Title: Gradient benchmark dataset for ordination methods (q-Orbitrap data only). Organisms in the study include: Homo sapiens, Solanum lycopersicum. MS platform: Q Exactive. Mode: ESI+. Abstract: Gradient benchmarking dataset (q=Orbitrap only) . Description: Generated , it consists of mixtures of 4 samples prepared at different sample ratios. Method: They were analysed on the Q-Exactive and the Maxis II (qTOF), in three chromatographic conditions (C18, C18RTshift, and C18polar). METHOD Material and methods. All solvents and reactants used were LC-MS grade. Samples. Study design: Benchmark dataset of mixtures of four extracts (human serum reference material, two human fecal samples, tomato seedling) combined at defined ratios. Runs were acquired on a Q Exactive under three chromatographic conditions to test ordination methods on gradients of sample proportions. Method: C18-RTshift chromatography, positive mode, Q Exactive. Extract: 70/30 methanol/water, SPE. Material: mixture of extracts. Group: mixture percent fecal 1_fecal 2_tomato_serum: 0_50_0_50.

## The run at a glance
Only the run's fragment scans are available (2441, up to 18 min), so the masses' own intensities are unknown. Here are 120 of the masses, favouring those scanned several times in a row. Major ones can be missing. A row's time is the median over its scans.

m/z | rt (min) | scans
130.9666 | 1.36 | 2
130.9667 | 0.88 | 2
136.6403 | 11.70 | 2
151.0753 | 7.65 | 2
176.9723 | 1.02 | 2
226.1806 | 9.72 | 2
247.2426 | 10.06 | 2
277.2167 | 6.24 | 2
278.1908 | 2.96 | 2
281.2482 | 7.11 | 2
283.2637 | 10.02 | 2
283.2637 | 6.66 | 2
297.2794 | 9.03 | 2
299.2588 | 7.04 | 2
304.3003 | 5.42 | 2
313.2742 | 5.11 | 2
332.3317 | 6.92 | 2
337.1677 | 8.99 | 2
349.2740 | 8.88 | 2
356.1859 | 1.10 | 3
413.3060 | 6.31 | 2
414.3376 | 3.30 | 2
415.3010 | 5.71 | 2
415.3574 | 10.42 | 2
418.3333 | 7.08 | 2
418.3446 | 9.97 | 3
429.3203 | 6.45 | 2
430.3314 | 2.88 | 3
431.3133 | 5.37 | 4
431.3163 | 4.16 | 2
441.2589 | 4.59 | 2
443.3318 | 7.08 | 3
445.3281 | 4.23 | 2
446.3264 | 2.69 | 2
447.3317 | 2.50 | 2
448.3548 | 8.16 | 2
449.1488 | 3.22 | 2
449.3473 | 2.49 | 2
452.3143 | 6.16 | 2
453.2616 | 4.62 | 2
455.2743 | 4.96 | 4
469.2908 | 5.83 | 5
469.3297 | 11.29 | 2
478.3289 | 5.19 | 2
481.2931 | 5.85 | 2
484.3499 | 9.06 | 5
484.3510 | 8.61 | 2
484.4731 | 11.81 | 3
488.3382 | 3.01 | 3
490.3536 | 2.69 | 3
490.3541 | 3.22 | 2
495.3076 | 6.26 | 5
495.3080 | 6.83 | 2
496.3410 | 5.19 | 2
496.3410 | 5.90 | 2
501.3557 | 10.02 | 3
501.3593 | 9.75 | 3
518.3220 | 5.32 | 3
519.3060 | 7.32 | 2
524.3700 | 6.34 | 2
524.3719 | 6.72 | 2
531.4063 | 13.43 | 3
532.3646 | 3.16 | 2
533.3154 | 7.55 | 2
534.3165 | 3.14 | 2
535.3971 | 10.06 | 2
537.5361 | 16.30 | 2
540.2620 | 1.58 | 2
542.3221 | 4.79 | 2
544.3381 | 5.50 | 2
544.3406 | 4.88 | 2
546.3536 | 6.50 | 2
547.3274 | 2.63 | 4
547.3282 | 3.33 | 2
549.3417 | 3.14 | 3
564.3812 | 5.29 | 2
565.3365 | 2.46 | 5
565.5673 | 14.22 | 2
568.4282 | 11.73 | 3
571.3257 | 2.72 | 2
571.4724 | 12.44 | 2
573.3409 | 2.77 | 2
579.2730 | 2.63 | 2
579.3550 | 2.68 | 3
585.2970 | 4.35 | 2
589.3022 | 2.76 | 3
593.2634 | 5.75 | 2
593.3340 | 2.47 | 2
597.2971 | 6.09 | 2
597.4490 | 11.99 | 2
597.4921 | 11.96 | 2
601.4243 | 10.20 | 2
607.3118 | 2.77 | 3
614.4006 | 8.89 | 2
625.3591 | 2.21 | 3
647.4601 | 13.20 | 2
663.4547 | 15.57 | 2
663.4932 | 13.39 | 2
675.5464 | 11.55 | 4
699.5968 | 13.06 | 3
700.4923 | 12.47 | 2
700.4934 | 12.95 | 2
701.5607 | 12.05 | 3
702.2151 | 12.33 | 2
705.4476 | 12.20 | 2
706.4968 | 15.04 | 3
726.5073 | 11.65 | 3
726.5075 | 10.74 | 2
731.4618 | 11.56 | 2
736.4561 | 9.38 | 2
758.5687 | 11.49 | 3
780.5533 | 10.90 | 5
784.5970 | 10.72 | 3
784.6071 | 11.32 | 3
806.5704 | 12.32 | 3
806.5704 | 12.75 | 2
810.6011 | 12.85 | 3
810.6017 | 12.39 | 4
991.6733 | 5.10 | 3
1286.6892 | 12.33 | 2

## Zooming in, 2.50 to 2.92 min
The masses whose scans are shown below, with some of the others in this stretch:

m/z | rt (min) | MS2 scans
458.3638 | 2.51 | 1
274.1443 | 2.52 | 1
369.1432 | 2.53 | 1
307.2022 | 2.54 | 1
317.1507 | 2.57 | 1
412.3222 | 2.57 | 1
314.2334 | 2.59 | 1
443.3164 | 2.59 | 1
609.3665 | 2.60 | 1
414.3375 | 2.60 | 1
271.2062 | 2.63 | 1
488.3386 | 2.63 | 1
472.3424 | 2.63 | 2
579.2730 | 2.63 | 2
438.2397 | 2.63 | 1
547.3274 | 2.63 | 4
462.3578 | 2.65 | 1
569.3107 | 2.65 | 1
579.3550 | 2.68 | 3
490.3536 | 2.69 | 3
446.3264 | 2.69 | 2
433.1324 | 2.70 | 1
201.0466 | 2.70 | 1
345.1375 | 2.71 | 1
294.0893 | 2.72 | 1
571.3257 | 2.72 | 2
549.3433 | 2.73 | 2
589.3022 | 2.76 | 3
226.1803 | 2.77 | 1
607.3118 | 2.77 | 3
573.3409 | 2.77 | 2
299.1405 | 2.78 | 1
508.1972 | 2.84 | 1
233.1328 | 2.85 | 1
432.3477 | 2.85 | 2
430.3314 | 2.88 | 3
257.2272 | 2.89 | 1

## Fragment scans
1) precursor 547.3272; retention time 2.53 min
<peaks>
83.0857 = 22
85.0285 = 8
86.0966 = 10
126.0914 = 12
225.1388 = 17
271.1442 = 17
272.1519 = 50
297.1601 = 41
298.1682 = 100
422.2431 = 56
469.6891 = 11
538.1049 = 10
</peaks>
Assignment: By mass alone: 126.0914 C7H12NO+, 86.0966 C5H12N+, 85.0285 C4H5O2+, 83.0857 C6H11+.

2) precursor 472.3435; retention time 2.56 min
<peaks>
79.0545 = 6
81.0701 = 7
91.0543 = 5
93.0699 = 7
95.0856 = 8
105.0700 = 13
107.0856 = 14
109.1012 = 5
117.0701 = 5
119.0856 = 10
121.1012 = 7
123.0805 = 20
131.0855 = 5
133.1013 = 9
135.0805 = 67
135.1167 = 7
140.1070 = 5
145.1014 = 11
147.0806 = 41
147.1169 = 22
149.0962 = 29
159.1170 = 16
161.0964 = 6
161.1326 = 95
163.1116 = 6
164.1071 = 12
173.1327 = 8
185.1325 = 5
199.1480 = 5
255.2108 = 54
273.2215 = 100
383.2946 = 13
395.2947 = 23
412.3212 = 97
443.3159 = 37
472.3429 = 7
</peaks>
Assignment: Ion formula C29H46NO4+; adduct and structure open. Class: Steroids and steroid derivatives.
Peaks:
79.0545: C6H7+
81.0701: C6H9+
91.0543: C7H7+
93.0699: C7H9+
95.0856: C7H11+
105.0700: C8H9+
107.0856: C8H11+
109.1012: C8H13+
117.0701: C9H9+
119.0856: C9H11+
123.0805: C8H11O+
131.0855: C10H11+
133.1013: C10H13+
135.0805: C9H11O+
135.1167: C10H15+
140.1070: C8H14NO+
145.1014: C11H13+
147.0806: C10H11O+
147.1169: C11H15+
149.0962: C10H13O+
159.1170: C12H15+
161.0964: C11H13O+
161.1326: C12H17+
163.1116: C11H15O+
164.1071: C10H14NO+
173.1327: C13H17+
185.1325: C14H17+
199.1480: C15H19+
255.2108: C19H27+
273.2215: C19H29O+
383.2946: C26H39O2+ loss of C3H7NO2
395.2947: C27H39O2+ loss of C2H7NO2
412.3212: C27H42NO2+ loss of C2H4O2
443.3159: C28H43O4+ loss of CH3N
472.3429: precursor

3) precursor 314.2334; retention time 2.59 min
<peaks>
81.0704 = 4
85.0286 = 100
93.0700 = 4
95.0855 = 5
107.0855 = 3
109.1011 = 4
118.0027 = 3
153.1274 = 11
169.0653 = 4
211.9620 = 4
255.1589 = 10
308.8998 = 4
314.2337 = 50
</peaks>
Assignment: Ion formula C17H32NO4+; adduct and structure open. Class: Fatty Acyls.
Peaks:
81.0704: C6H9+
85.0286: C4H5O2+
95.0855: C7H11+
153.1274: C10H17O+
255.1589: C14H23O4+ loss of C3H9N
314.2337: precursor

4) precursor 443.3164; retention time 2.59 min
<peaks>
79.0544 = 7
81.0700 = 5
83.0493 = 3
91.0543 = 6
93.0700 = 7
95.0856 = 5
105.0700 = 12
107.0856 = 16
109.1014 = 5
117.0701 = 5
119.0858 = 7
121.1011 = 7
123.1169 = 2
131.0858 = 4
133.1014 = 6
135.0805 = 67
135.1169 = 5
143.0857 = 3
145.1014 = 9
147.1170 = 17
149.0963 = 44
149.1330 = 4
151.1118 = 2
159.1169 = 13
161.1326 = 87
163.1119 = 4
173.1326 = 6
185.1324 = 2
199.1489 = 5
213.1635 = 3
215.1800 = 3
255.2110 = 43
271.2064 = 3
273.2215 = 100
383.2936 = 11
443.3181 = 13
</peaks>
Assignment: Ion formula C28H43O4+; adduct and structure open.
Peaks:
79.0544: C6H7+
81.0700: C6H9+
91.0543: C7H7+
93.0700: C7H9+
95.0856: C7H11+
105.0700: C8H9+
107.0856: C8H11+
109.1014: C8H13+
117.0701: C9H9+
119.0858: C9H11+
131.0858: C10H11+
133.1014: C10H13+
135.0805: C9H11O+
135.1169: C10H15+
145.1014: C11H13+
147.1170: C11H15+
149.0963: C10H13O+
159.1169: C12H15+
161.1326: C12H17+
173.1326: C13H17+
199.1489: C15H19+
255.2110: C19H27+
273.2215: C19H29O+
443.3181: precursor

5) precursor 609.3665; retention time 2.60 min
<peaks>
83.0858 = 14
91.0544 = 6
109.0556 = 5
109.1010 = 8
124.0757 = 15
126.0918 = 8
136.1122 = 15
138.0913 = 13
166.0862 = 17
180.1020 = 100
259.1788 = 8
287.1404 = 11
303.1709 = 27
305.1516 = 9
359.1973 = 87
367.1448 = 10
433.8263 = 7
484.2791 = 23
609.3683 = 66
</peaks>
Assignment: Best ion formula, uncertain: C34H49N4O6+.
Peaks:
83.0858: C6H11+
91.0544: C7H7+
109.1010: C8H13+
124.0757: C7H10NO+
126.0918: C7H12NO+
136.1122: C9H14N+
138.0913: C8H12NO+
166.0862: C9H12NO2+
180.1020: C10H14NO2+
287.1404: C16H19N2O3+
303.1709: C17H23N2O3+
359.1973: C20H27N2O4+
609.3683: precursor
Structure candidates for C34H48N4O6 [M+H]+, most likely first:
15% CCC1C(=O)NC(C(C)C2=NC(=Cc3[nH]c(CC4NC(=O)C(C)C4CC)c(C)c3CCC(=O)O)C(CCC(=O)O)=C2C)C1C
4% CCC1=C(C)C(Cc2[nH]c(CC3N=C(CC4NC(=O)C(C)C4CC)C(C)=C3CCC(=O)O)c(CCC(=O)OC)c2C)NC1=O (in silico)
81% something else

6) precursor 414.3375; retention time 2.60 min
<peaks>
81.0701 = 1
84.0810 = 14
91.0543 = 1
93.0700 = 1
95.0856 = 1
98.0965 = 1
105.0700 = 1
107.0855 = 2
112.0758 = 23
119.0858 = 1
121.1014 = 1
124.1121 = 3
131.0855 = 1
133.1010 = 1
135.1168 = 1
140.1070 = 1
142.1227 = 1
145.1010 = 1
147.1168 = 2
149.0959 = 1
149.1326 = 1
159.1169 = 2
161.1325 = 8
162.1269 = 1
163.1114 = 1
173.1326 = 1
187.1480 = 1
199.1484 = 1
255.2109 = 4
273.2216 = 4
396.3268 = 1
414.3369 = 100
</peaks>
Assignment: Ion formula C27H44NO2+; adduct and structure open.
Peaks:
84.0810: C5H10N+
95.0856: C7H11+
105.0700: C8H9+
107.0855: C8H11+
112.0758: C6H10NO+
119.0858: C9H11+
124.1121: C8H14N+
135.1168: C10H15+
140.1070: C8H14NO+
145.1010: C11H13+
147.1168: C11H15+
149.0959: C10H13O+
159.1169: C12H15+
161.1325: C12H17+
173.1326: C13H17+
255.2109: C19H27+
273.2216: C19H29O+
396.3268: C27H42NO+ loss of H2O
414.3369: precursor

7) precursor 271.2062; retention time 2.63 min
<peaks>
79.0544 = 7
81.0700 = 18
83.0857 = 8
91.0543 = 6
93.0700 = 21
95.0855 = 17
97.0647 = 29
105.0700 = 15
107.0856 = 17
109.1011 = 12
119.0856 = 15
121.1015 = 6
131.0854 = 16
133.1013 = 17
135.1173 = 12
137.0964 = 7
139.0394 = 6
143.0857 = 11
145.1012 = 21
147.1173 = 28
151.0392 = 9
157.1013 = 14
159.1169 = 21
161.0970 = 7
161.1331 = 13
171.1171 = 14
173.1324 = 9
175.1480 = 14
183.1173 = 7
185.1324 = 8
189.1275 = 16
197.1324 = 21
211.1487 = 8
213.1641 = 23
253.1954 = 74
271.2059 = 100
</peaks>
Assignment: Ion formula C19H27O+; adduct and structure open. Class: Steroids and steroid derivatives.
Peaks:
79.0544: C6H7+
81.0700: C6H9+
83.0857: C6H11+
91.0543: C7H7+
93.0700: C7H9+
95.0855: C7H11+
97.0647: C6H9O+
105.0700: C8H9+
107.0856: C8H11+
109.1011: C8H13+
119.0856: C9H11+
131.0854: C10H11+
133.1013: C10H13+
135.1173: C10H15+
137.0964: C9H13O+
143.0857: C11H11+
145.1012: C11H13+
147.1173: C11H15+
157.1013: C12H13+
159.1169: C12H15+
161.0970: C11H13O+
161.1331: C12H17+
171.1171: C13H15+
173.1324: C13H17+ loss of C6H10O
175.1480: C13H19+ loss of C6H8O
183.1173: C14H15+ loss of C5H12O
185.1324: C14H17+ loss of C5H10O
189.1275: C13H17O+ loss of C6H10
197.1324: C15H17+ loss of C4H10O
211.1487: C16H19+ loss of C3H8O
213.1641: C16H21+ loss of C3H6O
253.1954: C19H25+ loss of H2O
271.2059: precursor

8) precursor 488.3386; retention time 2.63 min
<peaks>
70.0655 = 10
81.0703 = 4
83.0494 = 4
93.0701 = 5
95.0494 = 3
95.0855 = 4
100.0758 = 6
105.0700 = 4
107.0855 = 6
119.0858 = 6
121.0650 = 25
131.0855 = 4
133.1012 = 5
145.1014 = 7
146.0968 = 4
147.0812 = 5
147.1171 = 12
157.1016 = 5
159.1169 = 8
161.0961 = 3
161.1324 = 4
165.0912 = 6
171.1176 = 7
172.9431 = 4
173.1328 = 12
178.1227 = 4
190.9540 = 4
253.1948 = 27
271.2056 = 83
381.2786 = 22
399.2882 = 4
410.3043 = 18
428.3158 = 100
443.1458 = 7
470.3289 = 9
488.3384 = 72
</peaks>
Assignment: Ion formula C29H46NO5+; adduct and structure open. Class: Steroids and steroid derivatives.
Peaks:
70.0655: C4H8N+
81.0703: C6H9+
93.0701: C7H9+
100.0758: C5H10NO+
107.0855: C8H11+
119.0858: C9H11+
121.0650: C8H9O+
133.1012: C10H13+
145.1014: C11H13+
146.0968: C10H12N+
147.0812: C10H11O+
147.1171: C11H15+
157.1016: C12H13+
159.1169: C12H15+
165.0912: C10H13O2+
171.1176: C13H15+
173.1328: C13H17+
253.1948: C19H25+
271.2056: C19H27O+
381.2786: C26H37O2+
410.3043: C24H42O5+•
428.3158: C27H42NO3+ loss of C2H4O2
488.3384: precursor

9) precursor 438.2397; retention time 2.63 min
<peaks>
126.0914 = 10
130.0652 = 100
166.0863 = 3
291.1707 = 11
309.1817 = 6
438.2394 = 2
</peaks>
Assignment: Likely formula C25H31N3O4 ([M+H]+, ion C25H32N3O4+).
Peaks:
126.0914: C7H12NO+
130.0652: C9H8N+
291.1707: C16H23N2O3+
309.1817: C16H25N2O4+
438.2394: precursor

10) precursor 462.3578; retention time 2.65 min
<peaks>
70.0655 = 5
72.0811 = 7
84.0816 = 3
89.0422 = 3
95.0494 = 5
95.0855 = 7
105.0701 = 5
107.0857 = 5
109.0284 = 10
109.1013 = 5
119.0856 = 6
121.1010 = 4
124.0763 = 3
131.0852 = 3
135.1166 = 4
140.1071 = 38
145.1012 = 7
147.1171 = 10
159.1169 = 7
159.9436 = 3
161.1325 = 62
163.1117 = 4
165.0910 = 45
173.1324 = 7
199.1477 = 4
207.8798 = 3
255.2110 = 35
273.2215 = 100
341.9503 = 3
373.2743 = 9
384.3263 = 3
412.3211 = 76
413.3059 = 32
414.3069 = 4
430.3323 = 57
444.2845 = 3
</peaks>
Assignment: Likely formula C28H47NO4 ([M+H]+, ion C28H48NO4+). Class: Steroids and steroid derivatives.
Peaks:
70.0655: C4H8N+
72.0811: C4H10N+
95.0494: C6H7O+
95.0855: C7H11+
105.0701: C8H9+
107.0857: C8H11+
109.0284: C6H5O2+
109.1013: C8H13+
119.0856: C9H11+
135.1166: C10H15+
140.1071: C8H14NO+
145.1012: C11H13+
147.1171: C11H15+
159.1169: C12H15+
161.1325: C12H17+
165.0910: C10H13O2+
173.1324: C13H17+
255.2110: C19H27+
273.2215: C19H29O+
373.2743: C24H37O3+ loss of C4H11NO
412.3211: C27H42NO2+
413.3059: C27H41O3+
430.3323: C27H44NO3+ loss of CH4O

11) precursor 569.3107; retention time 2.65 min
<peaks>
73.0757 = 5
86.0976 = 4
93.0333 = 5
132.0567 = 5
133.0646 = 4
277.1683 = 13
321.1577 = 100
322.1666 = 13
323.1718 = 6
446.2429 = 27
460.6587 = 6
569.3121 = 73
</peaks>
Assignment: Likely formula C32H42N4O4 ([M+Na]+, ion C32H42N4NaO4+). Another ion of the same compound would help confirm this.
Peaks:
73.0757: C3H9N2+
93.0333: C6H5O+
132.0567: C7H6N3+
133.0646: C9H9O+
277.1683: C17H22N2Na+
321.1577: C18H22N2NaO2+
322.1666: C18H23N2NaO2+•
569.3121: precursor

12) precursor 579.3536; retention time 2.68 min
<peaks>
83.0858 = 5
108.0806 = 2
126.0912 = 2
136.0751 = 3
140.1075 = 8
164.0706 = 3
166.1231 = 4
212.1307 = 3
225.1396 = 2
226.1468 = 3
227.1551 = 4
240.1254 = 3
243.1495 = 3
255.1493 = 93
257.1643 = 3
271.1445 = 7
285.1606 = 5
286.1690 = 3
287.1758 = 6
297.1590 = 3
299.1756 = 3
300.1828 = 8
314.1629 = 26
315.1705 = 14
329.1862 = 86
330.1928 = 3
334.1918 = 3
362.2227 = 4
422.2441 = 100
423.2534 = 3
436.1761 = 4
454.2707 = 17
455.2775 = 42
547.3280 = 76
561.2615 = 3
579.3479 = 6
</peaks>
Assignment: Likely formula C33H46N4O5 ([M+H]+, ion C33H47N4O5+). Class: Tetrapyrroles and derivatives.
Peaks:
83.0858: C6H11+
140.1075: C8H14NO+
166.1231: C10H16NO+
227.1551: C15H19N2+
255.1493: C16H19N2O+
271.1445: C16H19N2O2+
285.1606: C17H21N2O2+
287.1758: C17H23N2O2+
314.1629: C18H22N2O3+•
315.1705: C18H23N2O3+
329.1862: C19H25N2O3+
422.2441: C25H32N3O3+
454.2707: C26H36N3O4+
455.2775: C26H37N3O4+•
547.3280: C32H43N4O4+ loss of CH4O

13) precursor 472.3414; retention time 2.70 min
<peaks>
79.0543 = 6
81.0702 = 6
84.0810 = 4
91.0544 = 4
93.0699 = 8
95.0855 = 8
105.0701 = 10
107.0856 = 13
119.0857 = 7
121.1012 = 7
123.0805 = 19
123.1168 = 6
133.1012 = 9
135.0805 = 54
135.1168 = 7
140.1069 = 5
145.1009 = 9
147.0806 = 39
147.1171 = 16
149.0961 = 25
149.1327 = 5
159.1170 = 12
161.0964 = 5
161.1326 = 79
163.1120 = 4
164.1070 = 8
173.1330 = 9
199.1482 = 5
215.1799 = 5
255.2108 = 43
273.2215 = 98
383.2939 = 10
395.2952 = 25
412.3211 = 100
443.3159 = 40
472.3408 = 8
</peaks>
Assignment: Ion formula C29H46NO4+; adduct and structure open.
Peaks:
79.0543: C6H7+
81.0702: C6H9+
91.0544: C7H7+
93.0699: C7H9+
95.0855: C7H11+
105.0701: C8H9+
107.0856: C8H11+
119.0857: C9H11+
123.0805: C8H11O+
123.1168: C9H15+
133.1012: C10H13+
135.0805: C9H11O+
135.1168: C10H15+
140.1069: C8H14NO+
145.1009: C11H13+
147.0806: C10H11O+
147.1171: C11H15+
149.0961: C10H13O+
149.1327: C11H17+
159.1170: C12H15+
161.0964: C11H13O+
161.1326: C12H17+
164.1070: C10H14NO+
173.1330: C13H17+
199.1482: C15H19+
215.1799: C16H23+
255.2108: C19H27+
273.2215: C19H29O+
383.2939: C26H39O2+ loss of C3H7NO2
395.2952: C27H39O2+ loss of C2H7NO2
412.3211: C27H42NO2+ loss of C2H4O2
443.3159: C28H43O4+ loss of CH3N
472.3408: precursor

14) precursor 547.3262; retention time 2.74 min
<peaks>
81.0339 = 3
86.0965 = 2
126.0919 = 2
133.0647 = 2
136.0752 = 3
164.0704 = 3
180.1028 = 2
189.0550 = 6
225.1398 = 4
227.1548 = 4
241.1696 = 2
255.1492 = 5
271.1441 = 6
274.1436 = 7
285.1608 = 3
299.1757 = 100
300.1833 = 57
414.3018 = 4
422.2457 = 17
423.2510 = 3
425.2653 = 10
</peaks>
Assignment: Comes out with scan 11, and together they fit one molecule, C32H42N4O4, as [M+Na]+ there and [M+H]+ here. The ion is then C32H43N4O4+.
Peaks:
189.0550: C11H9O3+
255.1492: C16H19N2O+
271.1441: C16H19N2O2+
274.1436: C16H20NO3+
299.1757: C18H23N2O2+
300.1833: C18H24N2O2+•
414.3018: C26H40NO3+

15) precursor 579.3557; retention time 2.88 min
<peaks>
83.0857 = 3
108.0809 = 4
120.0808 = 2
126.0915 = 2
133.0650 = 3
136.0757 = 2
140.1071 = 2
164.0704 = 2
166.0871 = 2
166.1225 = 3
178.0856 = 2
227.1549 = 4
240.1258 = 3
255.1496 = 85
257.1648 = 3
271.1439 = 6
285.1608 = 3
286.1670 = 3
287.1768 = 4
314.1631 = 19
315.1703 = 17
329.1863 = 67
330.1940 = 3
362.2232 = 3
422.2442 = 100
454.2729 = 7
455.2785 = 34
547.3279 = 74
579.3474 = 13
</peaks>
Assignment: Likely formula C33H46N4O5 ([M+H]+, ion C33H47N4O5+). Class: Tetrapyrroles and derivatives.
Peaks:
255.1496: C16H19N2O+
271.1439: C16H19N2O2+
314.1631: C18H22N2O3+•
315.1703: C18H23N2O3+
329.1863: C19H25N2O3+
422.2442: C25H32N3O3+
547.3279: C32H43N4O4+ loss of CH4O

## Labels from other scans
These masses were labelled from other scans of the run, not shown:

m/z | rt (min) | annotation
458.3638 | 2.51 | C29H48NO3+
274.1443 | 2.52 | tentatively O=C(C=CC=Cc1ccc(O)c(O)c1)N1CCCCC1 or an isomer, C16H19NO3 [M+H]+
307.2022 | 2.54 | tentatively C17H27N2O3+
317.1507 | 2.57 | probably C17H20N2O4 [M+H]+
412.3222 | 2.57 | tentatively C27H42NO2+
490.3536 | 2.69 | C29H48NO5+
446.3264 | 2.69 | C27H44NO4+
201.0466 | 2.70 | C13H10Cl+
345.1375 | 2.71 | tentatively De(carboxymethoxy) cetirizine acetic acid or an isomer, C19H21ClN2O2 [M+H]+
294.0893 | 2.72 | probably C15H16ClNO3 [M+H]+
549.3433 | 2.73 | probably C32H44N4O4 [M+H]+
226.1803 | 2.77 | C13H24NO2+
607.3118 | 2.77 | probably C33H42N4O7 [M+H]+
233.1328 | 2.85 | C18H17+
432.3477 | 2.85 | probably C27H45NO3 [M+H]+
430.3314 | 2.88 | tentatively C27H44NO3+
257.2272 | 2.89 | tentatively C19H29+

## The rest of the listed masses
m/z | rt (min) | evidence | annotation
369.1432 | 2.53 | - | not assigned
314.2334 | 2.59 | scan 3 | C17H32NO4+
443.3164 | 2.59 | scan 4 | C28H43O4+
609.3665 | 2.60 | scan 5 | tentatively C34H49N4O6+
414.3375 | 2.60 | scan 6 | C27H44NO2+
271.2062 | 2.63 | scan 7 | C19H27O+
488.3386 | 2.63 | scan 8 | C29H46NO5+
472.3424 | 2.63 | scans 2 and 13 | C29H46NO4+
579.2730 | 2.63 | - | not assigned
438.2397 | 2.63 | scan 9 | probably C25H31N3O4 [M+H]+
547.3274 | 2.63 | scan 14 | probably C32H42N4O4 [M+H]+
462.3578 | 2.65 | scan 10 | probably C28H47NO4 [M+H]+
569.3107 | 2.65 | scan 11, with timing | probably [M+Na]+ of the molecule that gives 547.3274 (C32H42N4O4)
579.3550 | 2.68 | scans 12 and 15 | probably C33H46N4O5 [M+H]+
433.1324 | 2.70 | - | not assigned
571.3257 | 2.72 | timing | probably [M+Na]+ of the molecule that gives 549.3433 (C32H44N4O4)
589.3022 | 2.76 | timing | probably [M+H-H2O]+ of the molecule that gives 607.3118 (C33H42N4O7)
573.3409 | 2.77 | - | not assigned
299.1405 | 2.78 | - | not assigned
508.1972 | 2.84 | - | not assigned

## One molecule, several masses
- At 2.63 min, 2 masses probably come from one molecule, C32H42N4O4: 547.3274 [M+H]+ and 569.3107 [M+Na]+.
- At 2.73 min, 2 masses probably come from one molecule, C32H44N4O4: 549.3433 [M+H]+ and 571.3257 [M+Na]+.
- At 2.77 min, 2 masses probably come from one molecule, C33H42N4O7: 607.3118 [M+H]+ and 589.3022 [M+H-H2O]+.